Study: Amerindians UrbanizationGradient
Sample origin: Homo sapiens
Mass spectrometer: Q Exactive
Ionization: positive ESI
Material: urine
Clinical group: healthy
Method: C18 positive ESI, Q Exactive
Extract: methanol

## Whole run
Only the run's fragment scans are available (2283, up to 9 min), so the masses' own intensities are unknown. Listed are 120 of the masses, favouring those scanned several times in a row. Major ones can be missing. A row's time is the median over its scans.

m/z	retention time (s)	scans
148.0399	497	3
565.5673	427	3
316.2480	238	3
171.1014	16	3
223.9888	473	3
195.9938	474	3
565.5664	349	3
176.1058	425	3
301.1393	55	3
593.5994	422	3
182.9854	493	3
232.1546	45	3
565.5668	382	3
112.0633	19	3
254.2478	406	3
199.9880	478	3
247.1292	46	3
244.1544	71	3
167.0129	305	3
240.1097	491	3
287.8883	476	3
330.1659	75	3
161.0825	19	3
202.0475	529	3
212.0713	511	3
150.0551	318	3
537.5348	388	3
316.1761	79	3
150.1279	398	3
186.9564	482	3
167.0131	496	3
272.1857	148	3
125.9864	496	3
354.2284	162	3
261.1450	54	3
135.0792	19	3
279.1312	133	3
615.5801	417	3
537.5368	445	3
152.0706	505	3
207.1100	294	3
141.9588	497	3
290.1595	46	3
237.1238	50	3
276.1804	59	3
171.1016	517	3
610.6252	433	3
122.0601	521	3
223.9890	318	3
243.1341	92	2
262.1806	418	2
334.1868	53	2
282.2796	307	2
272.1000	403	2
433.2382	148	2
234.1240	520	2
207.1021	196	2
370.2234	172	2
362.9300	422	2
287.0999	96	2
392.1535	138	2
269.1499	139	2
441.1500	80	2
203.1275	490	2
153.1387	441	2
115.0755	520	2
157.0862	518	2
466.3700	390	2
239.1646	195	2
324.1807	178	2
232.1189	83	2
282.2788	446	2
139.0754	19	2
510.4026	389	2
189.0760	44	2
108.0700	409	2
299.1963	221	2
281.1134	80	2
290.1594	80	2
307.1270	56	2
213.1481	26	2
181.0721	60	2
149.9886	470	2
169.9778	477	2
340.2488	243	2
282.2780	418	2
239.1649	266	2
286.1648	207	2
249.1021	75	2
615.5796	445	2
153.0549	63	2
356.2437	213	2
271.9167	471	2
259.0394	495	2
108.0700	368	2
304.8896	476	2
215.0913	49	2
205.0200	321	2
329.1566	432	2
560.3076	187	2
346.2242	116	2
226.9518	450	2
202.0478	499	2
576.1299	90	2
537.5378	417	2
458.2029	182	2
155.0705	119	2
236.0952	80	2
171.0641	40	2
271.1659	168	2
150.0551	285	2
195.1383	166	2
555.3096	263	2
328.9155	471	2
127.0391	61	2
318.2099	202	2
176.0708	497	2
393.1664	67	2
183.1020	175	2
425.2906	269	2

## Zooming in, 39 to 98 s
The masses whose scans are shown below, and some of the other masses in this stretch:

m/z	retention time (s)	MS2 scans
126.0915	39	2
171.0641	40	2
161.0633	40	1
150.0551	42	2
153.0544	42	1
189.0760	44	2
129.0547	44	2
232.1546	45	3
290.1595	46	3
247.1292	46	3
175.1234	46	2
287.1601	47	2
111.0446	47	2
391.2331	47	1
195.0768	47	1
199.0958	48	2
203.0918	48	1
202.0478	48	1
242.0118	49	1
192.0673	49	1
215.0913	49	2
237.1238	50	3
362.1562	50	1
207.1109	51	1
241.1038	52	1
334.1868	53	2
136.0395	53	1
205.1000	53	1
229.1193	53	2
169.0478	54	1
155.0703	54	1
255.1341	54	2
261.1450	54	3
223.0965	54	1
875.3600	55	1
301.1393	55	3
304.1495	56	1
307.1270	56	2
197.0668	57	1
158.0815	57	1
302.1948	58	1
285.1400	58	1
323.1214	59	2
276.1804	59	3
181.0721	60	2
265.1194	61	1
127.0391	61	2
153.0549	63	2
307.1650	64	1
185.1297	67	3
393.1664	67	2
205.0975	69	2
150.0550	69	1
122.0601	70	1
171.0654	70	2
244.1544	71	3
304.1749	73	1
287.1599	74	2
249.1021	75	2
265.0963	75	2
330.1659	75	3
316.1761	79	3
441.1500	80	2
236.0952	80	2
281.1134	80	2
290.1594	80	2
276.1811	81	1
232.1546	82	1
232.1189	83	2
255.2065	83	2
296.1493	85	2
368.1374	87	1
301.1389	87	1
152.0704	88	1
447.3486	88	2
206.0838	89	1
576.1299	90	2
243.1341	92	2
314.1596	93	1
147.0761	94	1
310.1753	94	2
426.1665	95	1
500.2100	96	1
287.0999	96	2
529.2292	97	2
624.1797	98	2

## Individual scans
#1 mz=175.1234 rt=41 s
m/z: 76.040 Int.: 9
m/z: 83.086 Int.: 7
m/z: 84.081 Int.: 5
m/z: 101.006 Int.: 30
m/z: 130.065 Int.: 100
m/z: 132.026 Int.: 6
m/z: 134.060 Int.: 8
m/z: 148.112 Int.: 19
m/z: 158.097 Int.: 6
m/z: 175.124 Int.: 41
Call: Likely formula C11H14N2 ([M+H]+, ion C11H15N2+). This scan alone may not settle the call.
Candidates for C11H14N2 [M+H]+, with the chance of each: CC(N)Cc1c[nH]c2ccccc12: 0.15; 2,3,6,7,8,9-hexahydro-1H-pyrrolo[3,4-f]quinoline, c1cc2c(c3c1CNC3)CCCN2: 0.05; none of these: 0.80
Peaks: 175.124: precursor; 158.097: C11H12N+ (NH3 lost); 148.112: C10H14N+ (HCN lost); 130.065: C9H8N+ (C2H7N lost); 84.081: C5H10N+ (C6H5N lost); 83.086: C6H11+ (C5H4N2 lost)

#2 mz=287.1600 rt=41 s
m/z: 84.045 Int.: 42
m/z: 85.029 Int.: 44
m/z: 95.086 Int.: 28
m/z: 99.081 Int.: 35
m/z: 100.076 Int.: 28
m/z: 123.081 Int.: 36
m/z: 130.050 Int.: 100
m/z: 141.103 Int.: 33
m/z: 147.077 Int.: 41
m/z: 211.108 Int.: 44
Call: Likely formula C13H22N2O5 ([M+H]+, ion C13H23N2O5+). Class: Carboxylic acids and derivatives.
Peaks: 211.108: C10H15N2O3+ (C3H8O2 lost); 147.077: C5H11N2O3+ (C8H12O2 lost); 141.103: C7H13N2O+ (C6H10O4 lost); 130.050: C5H8NO3+ (C8H15NO2 lost); 123.081: C8H11O+ (C5H12N2O4 lost); 100.076: C5H10NO+ (C8H13NO4 lost); 99.081: C6H11O+ (C7H12N2O4 lost); 95.086: C7H11+ (C6H12N2O5 lost); 85.029: C4H5O2+; 84.045: C4H6NO+

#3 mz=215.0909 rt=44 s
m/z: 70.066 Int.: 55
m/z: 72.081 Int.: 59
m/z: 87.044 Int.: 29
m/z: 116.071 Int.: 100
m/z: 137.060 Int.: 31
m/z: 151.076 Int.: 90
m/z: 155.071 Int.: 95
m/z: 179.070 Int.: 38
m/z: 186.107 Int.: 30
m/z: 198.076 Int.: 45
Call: Neutral losses: 2 H2O to 179.070, C2H4O2 to 155.071, CH2O2 + H2O to 151.076. Fragments with one fitting formula: 155.071 C8H11O3+, 87.044 C4H7O2+, 72.081 C4H10N+, 70.066 C4H8N+. Often a marker: 70.066 (proline immonium); isomers are possible.

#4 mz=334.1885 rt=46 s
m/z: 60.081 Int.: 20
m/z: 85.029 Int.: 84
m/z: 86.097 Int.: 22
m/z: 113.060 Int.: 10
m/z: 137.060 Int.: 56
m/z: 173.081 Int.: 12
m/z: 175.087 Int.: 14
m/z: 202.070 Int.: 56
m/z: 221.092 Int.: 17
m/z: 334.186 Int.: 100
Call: Likely the lipid CAR 8:1;O3 (C15H27NO7, [M+H]+).
Peaks: 334.186: precursor; 173.081: C8H13O4+ (C7H15NO3 lost); 137.060: C8H9O2+; 113.060: C6H9O2+; 86.097: C5H12N+; 85.029: C4H5O2+; 60.081: C3H10N+

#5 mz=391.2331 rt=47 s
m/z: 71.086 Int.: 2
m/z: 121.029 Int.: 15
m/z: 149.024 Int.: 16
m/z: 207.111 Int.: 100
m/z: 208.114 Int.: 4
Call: Ion formula probably C18H32N4NaO4+.
Peaks: 207.111: C9H16N2NaO2+ (C9H16N2O2 lost); 149.024: C8H5O3+; 121.029: C7H5O2+

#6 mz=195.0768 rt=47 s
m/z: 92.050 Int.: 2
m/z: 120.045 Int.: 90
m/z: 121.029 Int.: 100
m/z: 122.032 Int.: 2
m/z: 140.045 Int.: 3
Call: [M+H]+ of C9H10N2O3; best candidate, uncertain: 4-Aminohippuric acid, Nc1ccc(C(=O)NCC(=O)O)cc1.
Candidates for C9H10N2O3 [M+H]+, with the chance of each: 4-Aminohippuric acid, Nc1ccc(C(=O)NCC(=O)O)cc1: 0.59; none of these: 0.41
Peaks: 121.029: C7H5O2+ (C2H6N2O lost); 120.045: C7H6NO+ (C2H5NO2 lost)

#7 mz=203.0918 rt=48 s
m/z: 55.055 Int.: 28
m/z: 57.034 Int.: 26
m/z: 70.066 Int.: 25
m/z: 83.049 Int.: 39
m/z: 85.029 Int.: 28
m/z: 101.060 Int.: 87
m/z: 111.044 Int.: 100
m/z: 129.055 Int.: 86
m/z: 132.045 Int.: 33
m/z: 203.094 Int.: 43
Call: Neutral losses: C6H10O4 to 57.034. Fragments with one fitting formula: 129.055 C6H9O3+, 111.044 C6H7O2+, 101.060 C5H9O2+, 85.029 C4H5O2+, 83.049 C5H7O+, 70.066 C4H8N+, 57.034 C3H5O+, 55.055 C4H7+. Often a marker: 70.066 (proline immonium); isomers are possible.

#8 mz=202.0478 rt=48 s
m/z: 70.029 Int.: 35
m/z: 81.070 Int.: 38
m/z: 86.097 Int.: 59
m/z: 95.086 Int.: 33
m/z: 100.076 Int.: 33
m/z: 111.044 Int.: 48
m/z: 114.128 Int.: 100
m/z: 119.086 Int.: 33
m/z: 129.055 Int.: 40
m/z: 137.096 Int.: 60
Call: Ion formula probably C9H9NNaO3+. Another ion of the same compound would help confirm this. Much of the strong signal is not assigned to this ion.

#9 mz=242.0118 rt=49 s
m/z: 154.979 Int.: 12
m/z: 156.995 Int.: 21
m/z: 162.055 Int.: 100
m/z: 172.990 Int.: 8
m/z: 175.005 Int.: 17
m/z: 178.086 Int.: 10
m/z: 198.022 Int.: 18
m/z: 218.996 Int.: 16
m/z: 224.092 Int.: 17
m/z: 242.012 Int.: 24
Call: Ion formula probably C9H8NO5S+.
Peaks: 242.012: precursor; 198.022: C8H8NO3S+ (CO2 lost); 175.005: C6H7O4S+ (C3HNO lost); 172.990: C6H5O4S+ (C3H3NO lost); 162.055: C9H8NO2+ (SO3 lost); 156.995: C6H5O3S+ (C3H3NO2 lost)

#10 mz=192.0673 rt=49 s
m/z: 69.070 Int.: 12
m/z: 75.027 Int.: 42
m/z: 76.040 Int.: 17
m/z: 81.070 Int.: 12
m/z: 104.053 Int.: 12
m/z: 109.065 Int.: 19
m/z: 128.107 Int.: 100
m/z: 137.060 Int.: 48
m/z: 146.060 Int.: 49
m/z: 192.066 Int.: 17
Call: Fragments with one fitting formula: 128.107 C7H14NO+, 109.065 C7H9O+, 81.070 C6H9+, 76.040 C2H6NO2+.

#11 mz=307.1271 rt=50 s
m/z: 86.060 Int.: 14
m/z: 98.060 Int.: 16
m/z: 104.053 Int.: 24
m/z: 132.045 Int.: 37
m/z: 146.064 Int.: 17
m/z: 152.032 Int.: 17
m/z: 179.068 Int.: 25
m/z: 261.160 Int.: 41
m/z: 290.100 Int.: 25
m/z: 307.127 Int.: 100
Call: Likely formula C13H20N2O5 ([M+Na]+, ion C13H20N2NaO5+). Class: Carboxylic acids and derivatives. This scan alone may not settle the call.
Peaks: 307.127: precursor; 290.100: C13H17NNaO5+ (NH3 lost); 179.068: C8H12NaO3+ (C5H8N2O2 lost); 152.032: C5H7NNaO3+ (C8H13NO2 lost); 132.045: C8H6NO+; 98.060: C5H8NO+; 86.060: C4H8NO+

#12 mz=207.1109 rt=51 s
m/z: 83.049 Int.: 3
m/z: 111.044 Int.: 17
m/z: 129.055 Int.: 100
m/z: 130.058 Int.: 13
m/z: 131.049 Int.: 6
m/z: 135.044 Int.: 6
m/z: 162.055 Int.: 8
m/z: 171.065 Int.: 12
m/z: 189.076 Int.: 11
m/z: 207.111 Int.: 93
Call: Ion formula probably C9H16N2NaO2+. Another ion of the same compound would help confirm this.
Peaks: 207.111: precursor; 111.044: C6H7O2+ (C3H9N2Na lost)

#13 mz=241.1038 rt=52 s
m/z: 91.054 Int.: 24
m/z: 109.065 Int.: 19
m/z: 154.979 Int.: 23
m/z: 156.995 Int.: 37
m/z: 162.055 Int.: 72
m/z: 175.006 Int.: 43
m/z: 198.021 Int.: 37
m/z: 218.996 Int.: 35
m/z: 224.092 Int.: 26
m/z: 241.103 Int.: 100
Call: Fragments with one fitting formula: 91.054 C7H7+. Often a marker: 91.054 (benzyl or tropylium); isomers are possible.

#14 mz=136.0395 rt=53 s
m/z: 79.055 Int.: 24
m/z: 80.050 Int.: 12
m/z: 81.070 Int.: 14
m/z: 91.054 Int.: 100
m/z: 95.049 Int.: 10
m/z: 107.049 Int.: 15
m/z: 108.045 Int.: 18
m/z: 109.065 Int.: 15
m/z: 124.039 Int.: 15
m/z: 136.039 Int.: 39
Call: Ion formula C7H6NO2+; adduct and structure open. Much of the strong signal is not assigned to this ion.

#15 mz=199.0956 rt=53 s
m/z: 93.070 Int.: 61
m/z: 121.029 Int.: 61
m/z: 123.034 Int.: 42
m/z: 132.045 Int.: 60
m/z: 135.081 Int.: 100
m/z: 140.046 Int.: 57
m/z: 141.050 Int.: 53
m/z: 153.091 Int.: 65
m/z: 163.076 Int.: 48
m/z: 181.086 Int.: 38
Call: Likely formula C10H14O4 ([M+H]+, ion C10H15O4+). This scan alone may not settle the call.
Peaks: 181.086: C10H13O3+ (H2O lost); 163.076: C10H11O2+ (2 H2O lost); 153.091: C9H13O2+ (CH2O2 lost); 140.046: C7H8O3+•; 135.081: C9H11O+ (CH2O2 + H2O lost); 121.029: C7H5O2+; 93.070: C7H9+ (C3H6O4 lost)

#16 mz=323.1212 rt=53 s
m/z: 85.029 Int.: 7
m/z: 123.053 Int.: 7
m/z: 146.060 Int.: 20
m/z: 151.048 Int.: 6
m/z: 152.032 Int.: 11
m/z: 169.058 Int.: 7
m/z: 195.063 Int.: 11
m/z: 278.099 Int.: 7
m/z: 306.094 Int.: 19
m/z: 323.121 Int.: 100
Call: Likely formula C13H20N2O6 ([M+Na]+, ion C13H20N2NaO6+). Class: Carboxylic acids and derivatives. This scan alone may not settle the call.
Peaks: 323.121: precursor; 306.094: C13H17NNaO6+ (NH3 lost); 278.099: C12H17NNaO5+ (CH3NO lost); 195.063: C8H12NaO4+ (C5H8N2O2 lost); 169.058: C5H10N2NaO3+ (C8H10O3 lost); 152.032: C5H7NNaO3+ (C8H13NO3 lost); 151.048: C5H8N2NaO2+ (C8H12O4 lost); 146.060: C9H8NO+; 123.053: C4H8N2NaO+; 85.029: C4H5O2+

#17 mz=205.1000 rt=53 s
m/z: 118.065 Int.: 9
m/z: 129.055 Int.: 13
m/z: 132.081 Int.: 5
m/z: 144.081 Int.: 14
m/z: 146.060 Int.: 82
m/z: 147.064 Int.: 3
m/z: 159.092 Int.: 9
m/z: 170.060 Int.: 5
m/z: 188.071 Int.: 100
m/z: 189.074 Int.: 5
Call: No annotation.

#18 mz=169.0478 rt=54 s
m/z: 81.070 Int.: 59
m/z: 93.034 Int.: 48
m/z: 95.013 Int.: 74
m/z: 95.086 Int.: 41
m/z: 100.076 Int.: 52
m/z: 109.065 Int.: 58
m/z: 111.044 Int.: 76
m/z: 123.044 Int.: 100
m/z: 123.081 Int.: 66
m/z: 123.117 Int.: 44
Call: Fragments with one fitting formula: 123.044 C7H7O2+, 111.044 C6H7O2+, 109.065 C7H9O+, 95.013 C5H3O2+, 93.034 C6H5O+, 81.070 C6H9+.

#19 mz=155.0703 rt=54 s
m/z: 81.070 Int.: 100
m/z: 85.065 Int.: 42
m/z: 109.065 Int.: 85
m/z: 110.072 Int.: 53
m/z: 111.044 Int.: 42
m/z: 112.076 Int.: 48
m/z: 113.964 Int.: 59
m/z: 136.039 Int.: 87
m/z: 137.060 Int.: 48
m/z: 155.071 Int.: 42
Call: Neutral losses: H2O to 137.060, CH2O2 to 109.065, C2H2O3 to 81.070. Fragments with one fitting formula: 111.044 C6H7O2+, 109.065 C7H9O+, 85.065 C5H9O+, 81.070 C6H9+.

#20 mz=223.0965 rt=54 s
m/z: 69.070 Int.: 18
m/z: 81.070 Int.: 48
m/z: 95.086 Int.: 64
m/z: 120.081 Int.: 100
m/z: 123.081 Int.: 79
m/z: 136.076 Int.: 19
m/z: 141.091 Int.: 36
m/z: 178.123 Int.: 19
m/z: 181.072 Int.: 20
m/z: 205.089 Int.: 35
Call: Fragments with one fitting formula: 141.091 C8H13O2+, 123.081 C8H11O+, 120.081 C8H10N+, 95.086 C7H11+, 81.070 C6H9+, 69.070 C5H9+. Often a marker: 120.081 (phenylalanine immonium); isomers are possible.

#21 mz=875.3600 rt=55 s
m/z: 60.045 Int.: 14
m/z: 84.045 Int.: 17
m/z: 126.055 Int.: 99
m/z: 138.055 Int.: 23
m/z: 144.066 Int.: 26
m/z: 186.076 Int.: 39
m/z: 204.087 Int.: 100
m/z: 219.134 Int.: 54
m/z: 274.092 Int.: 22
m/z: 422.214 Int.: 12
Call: Ion formula probably C34H59N4O22+.
Peaks: 274.092: C11H16NO7+; 219.134: C9H19N2O4+; 204.087: C8H14NO5+; 186.076: C8H12NO4+; 144.066: C6H10NO3+; 138.055: C7H8NO2+; 126.055: C6H8NO2+; 84.045: C4H6NO+; 60.045: C2H6NO+

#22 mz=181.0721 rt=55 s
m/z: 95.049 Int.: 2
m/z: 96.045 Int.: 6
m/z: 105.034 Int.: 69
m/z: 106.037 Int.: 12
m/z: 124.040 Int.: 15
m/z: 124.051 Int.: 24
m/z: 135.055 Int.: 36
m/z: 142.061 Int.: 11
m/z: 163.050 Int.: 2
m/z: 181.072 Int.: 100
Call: Ion formula C7H9N4O2+; adduct and structure open.

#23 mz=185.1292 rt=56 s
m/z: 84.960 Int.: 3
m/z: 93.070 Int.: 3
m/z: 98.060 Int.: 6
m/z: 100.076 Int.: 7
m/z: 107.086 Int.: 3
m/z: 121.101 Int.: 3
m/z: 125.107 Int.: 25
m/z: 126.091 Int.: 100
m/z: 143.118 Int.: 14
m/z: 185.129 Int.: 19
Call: Tentatively N-[3-(2-oxopyrrolidin-1-yl)propyl]acetamide, CC(=O)NCCCN1CCCC1=O or a related isomer (C9H16N2O2, [M+H]+). Class: Pyrrolidines.
Candidates for C9H16N2O2 [M+H]+, with the chance of each: N-[3-(2-oxopyrrolidin-1-yl)propyl]acetamide, CC(=O)NCCCN1CCCC1=O: 0.44; none of these: 0.56
Peaks: 185.129: precursor; 143.118: C7H15N2O+ (C2H2O lost); 126.091: C7H12NO+ (C2H5NO lost); 125.107: C7H13N2+ (C2H4O2 lost); 100.076: C5H10NO+ (C4H7NO lost); 98.060: C5H8NO+ (C4H9NO lost)

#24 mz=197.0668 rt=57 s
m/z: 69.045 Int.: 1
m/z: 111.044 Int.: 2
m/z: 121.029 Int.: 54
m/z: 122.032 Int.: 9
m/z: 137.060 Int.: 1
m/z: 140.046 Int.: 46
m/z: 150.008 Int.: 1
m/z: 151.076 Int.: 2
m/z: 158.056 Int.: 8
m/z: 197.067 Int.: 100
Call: Ion formula C7H9N4O3+; adduct and structure open.

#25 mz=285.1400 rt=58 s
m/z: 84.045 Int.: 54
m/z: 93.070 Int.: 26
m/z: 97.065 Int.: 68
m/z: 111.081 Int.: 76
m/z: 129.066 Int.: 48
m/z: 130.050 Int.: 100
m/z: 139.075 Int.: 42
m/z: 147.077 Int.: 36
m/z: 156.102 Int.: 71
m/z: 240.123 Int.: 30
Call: Fragments with one fitting formula: 156.102 C8H14NO2+, 147.077 C5H11N2O3+, 129.066 C5H9N2O2+, 93.070 C7H9+, 84.045 C4H6NO+. Often a marker: 84.045 (glutamate or glutamine fragment); isomers are possible.

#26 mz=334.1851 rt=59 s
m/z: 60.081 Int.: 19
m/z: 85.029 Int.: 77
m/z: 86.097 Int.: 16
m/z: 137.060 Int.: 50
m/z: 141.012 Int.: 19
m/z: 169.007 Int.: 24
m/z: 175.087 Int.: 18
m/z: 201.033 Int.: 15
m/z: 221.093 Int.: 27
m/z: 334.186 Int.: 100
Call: Likely the lipid CAR 8:1;O3 (C15H27NO7, [M+H]+).
Peaks: 334.186: precursor; 137.060: C8H9O2+; 86.097: C5H12N+; 85.029: C4H5O2+; 60.081: C3H10N+

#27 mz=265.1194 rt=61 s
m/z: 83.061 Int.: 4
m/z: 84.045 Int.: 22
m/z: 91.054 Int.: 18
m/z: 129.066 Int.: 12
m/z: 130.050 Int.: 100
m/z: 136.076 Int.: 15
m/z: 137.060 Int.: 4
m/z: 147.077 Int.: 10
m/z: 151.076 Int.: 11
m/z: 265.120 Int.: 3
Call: C13H16N2O4, [M+H]+: Phenylacetylglutamine or an isomer (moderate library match). NC(=O)CCC(NC(=O)Cc1ccccc1)C(=O)O. (Carboxylic acids and derivatives).
Peaks: 265.120: precursor; 147.077: C5H11N2O3+ (C8H6O lost); 136.076: C8H10NO+ (C5H7NO3 lost); 130.050: C5H8NO3+ (C8H9NO lost); 129.066: C5H9N2O2+ (C8H8O2 lost); 91.054: C7H7+ (C6H10N2O4 lost); 84.045: C4H6NO+ (C9H11NO3 lost); 83.061: C4H7N2+ (C9H10O4 lost)

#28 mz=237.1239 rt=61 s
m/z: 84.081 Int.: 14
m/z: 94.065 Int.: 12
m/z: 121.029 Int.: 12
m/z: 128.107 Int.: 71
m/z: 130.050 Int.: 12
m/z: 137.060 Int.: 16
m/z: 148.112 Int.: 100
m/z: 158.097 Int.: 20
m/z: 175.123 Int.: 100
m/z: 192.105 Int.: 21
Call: Ion formula C12H17N2O3+; adduct and structure open. This scan alone may not settle the call.
Peaks: 175.123: C11H15N2+ (CH2O3 lost); 158.097: C11H12N+ (CH5NO3 lost); 148.112: C10H14N+ (C2H3NO3 lost); 137.060: C8H9O2+ (C4H8N2O lost); 130.050: C5H8NO3+ (C7H9N lost); 128.107: C7H14NO+ (C5H3NO2 lost); 121.029: C7H5O2+ (C5H12N2O lost); 94.065: C6H8N+ (C6H9NO3 lost); 84.081: C5H10N+ (C7H7NO3 lost)

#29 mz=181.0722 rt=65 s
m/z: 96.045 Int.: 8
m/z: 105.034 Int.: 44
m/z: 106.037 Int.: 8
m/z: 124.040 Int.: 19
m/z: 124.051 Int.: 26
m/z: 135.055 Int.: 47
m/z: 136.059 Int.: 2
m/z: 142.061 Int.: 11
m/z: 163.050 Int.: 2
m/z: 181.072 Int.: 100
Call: Ion formula C7H9N4O2+; adduct and structure open.

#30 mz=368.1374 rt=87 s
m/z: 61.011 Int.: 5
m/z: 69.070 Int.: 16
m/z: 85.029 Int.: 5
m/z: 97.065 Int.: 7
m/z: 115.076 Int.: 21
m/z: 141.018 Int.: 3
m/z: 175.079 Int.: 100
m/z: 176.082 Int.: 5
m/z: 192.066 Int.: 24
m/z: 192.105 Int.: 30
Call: Precursor ion composition C14H26NO8S+; no structure assigned.
Peaks: 192.105: C8H18NO2S+ (C6H8O6 lost); 192.066: C10H10NO3+; 175.079: C8H15O2S+ (C6H11NO6 lost); 115.076: C6H11O2+; 97.065: C6H9O+; 85.029: C4H5O2+; 69.070: C5H9+; 61.011: C2H5S+

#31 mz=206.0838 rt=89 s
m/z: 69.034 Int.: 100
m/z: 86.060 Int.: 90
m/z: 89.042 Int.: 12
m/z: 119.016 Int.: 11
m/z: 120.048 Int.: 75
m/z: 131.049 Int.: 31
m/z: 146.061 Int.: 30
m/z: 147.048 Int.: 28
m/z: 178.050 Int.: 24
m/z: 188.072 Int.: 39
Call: Likely formula C8H15NO3S ([M+H]+, ion C8H16NO3S+).
Peaks: 147.048: C6H11O2S+ (C2H5NO lost); 120.048: C4H10NOS+ (C4H6O2 lost); 119.016: C4H7O2S+ (C4H9NO lost); 89.042: C4H9S+ (C4H7NO3 lost); 86.060: C4H8NO+ (C4H8O2S lost); 69.034: C4H5O+ (C4H11NO2S lost)

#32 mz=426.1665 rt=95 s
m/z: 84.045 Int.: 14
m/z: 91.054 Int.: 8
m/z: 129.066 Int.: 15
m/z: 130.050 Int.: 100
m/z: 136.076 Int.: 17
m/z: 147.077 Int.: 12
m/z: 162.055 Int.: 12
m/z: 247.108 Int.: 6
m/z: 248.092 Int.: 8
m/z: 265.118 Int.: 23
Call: Ion formula probably C17H29N3NaO6S+. Another ion of the same compound would help confirm this.
Peaks: 265.118: C13H17N2O4+; 162.055: C9H8NO2+; 147.077: C5H11N2O3+; 136.076: C8H10NO+; 130.050: C5H8NO3+; 129.066: C5H9N2O2+; 91.054: C7H7+; 84.045: C4H6NO+

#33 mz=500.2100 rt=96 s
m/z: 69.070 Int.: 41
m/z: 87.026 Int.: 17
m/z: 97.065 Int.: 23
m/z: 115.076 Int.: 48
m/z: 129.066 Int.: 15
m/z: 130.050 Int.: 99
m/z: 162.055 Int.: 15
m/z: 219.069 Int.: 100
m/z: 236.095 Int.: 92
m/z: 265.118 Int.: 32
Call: Fragments with one fitting formula: 130.050 C5H8NO3+, 129.066 C5H9N2O2+, 115.076 C6H11O2+, 97.065 C6H9O+, 69.070 C5H9+.

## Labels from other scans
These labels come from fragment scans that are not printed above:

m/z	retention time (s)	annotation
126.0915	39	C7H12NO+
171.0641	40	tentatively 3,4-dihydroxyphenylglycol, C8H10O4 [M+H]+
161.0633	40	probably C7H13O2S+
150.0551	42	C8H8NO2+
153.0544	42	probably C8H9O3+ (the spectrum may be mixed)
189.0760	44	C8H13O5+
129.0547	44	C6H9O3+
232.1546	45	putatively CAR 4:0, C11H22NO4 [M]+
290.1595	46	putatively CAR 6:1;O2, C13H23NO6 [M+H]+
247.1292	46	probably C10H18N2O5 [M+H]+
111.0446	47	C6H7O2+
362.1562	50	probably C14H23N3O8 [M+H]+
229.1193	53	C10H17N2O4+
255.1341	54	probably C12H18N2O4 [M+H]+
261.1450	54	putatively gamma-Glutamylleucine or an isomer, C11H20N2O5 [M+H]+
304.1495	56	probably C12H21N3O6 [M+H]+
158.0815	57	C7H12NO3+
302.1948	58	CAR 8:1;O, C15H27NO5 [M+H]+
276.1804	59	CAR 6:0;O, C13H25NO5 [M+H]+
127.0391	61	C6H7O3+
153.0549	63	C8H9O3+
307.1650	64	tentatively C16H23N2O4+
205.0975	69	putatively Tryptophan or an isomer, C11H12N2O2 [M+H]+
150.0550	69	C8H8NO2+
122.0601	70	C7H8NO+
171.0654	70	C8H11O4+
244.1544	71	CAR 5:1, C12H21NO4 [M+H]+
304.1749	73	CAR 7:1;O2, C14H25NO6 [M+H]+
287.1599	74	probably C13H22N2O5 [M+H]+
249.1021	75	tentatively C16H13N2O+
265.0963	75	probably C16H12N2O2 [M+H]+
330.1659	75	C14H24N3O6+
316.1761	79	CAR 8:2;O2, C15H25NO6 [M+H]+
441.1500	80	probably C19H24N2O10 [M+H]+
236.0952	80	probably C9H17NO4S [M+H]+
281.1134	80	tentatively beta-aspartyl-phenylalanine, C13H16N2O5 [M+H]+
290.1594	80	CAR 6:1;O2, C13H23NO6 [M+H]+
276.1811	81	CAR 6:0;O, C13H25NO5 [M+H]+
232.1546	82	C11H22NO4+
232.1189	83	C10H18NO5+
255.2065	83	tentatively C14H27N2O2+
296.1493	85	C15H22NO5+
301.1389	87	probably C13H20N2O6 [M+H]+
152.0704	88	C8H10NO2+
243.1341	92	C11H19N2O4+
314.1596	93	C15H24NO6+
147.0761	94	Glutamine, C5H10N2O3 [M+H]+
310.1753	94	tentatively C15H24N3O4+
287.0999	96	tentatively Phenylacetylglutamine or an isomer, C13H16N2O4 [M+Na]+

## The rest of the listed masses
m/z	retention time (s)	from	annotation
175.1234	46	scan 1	probably C11H14N2 [M+H]+
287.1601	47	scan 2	probably C13H22N2O5 [M+H]+
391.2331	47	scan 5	tentatively C18H32N4NaO4+
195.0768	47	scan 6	tentatively 4-Aminohippuric acid, C9H10N2O3 [M+H]+
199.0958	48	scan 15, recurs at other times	probably C10H14O4 [M+H]+ (perhaps background, or a peak's tail)
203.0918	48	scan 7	no label
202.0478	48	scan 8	tentatively C9H9NNaO3+ (the spectrum may be mixed)
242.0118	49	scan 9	tentatively C9H8NO5S+
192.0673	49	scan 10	no label
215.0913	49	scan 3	no label
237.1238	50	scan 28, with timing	probably [M+H-H2O]+ of the molecule that gives 255.1341 (C12H18N2O4)
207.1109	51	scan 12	tentatively C9H16N2NaO2+
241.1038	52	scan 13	no label
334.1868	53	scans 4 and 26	likely CAR 8:1;O3, C15H27NO7 [M+H]+
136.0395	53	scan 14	probably C7H6NO2+ (the spectrum may be mixed)
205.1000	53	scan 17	no label
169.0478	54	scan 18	no label
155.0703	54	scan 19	no label
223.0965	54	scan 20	no label
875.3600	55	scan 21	tentatively C34H59N4O22+
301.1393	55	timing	probably [M+H]+ of the molecule that gives 323.1214 (C13H20N2O6)
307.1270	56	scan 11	probably C13H20N2O5 [M+Na]+
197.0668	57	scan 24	probably C7H9N4O3+
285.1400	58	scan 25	no label
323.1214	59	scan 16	probably C13H20N2O6 [M+Na]+
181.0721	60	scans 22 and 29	probably C7H9N4O2+
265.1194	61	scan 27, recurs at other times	tentatively Phenylacetylglutamine or an isomer, C13H16N2O4 [M+H]+ (perhaps background, or a peak's tail)
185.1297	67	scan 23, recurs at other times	tentatively N-[3-(2-oxopyrrolidin-1-yl)propyl]acetamide or an isomer, C9H16N2O2 [M+H]+ (perhaps background, or a peak's tail)
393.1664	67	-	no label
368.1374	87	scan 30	C14H26NO8S+
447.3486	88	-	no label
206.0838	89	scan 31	probably C8H15NO3S [M+H]+
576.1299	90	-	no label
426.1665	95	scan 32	tentatively C17H29N3NaO6S+
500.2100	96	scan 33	no label
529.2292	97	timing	probably [2M+H]+ of the molecule that gives 287.0999 (tentatively Phenylacetylglutamine or an isomer)
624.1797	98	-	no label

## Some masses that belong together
- At 54 s, 2 masses probably come from one molecule, C12H18N2O4: 255.1341 [M+H]+ and 237.1238 [M+H-H2O]+.
- At 59 s, 2 masses probably come from one molecule, C13H20N2O6: 323.1214 [M+Na]+ and 301.1393 [M+H]+.
- At 96 s, 2 masses probably come from one molecule, tentatively Phenylacetylglutamine or an isomer (C13H16N2O4): 287.0999 [M+Na]+ and 529.2292 [2M+H]+.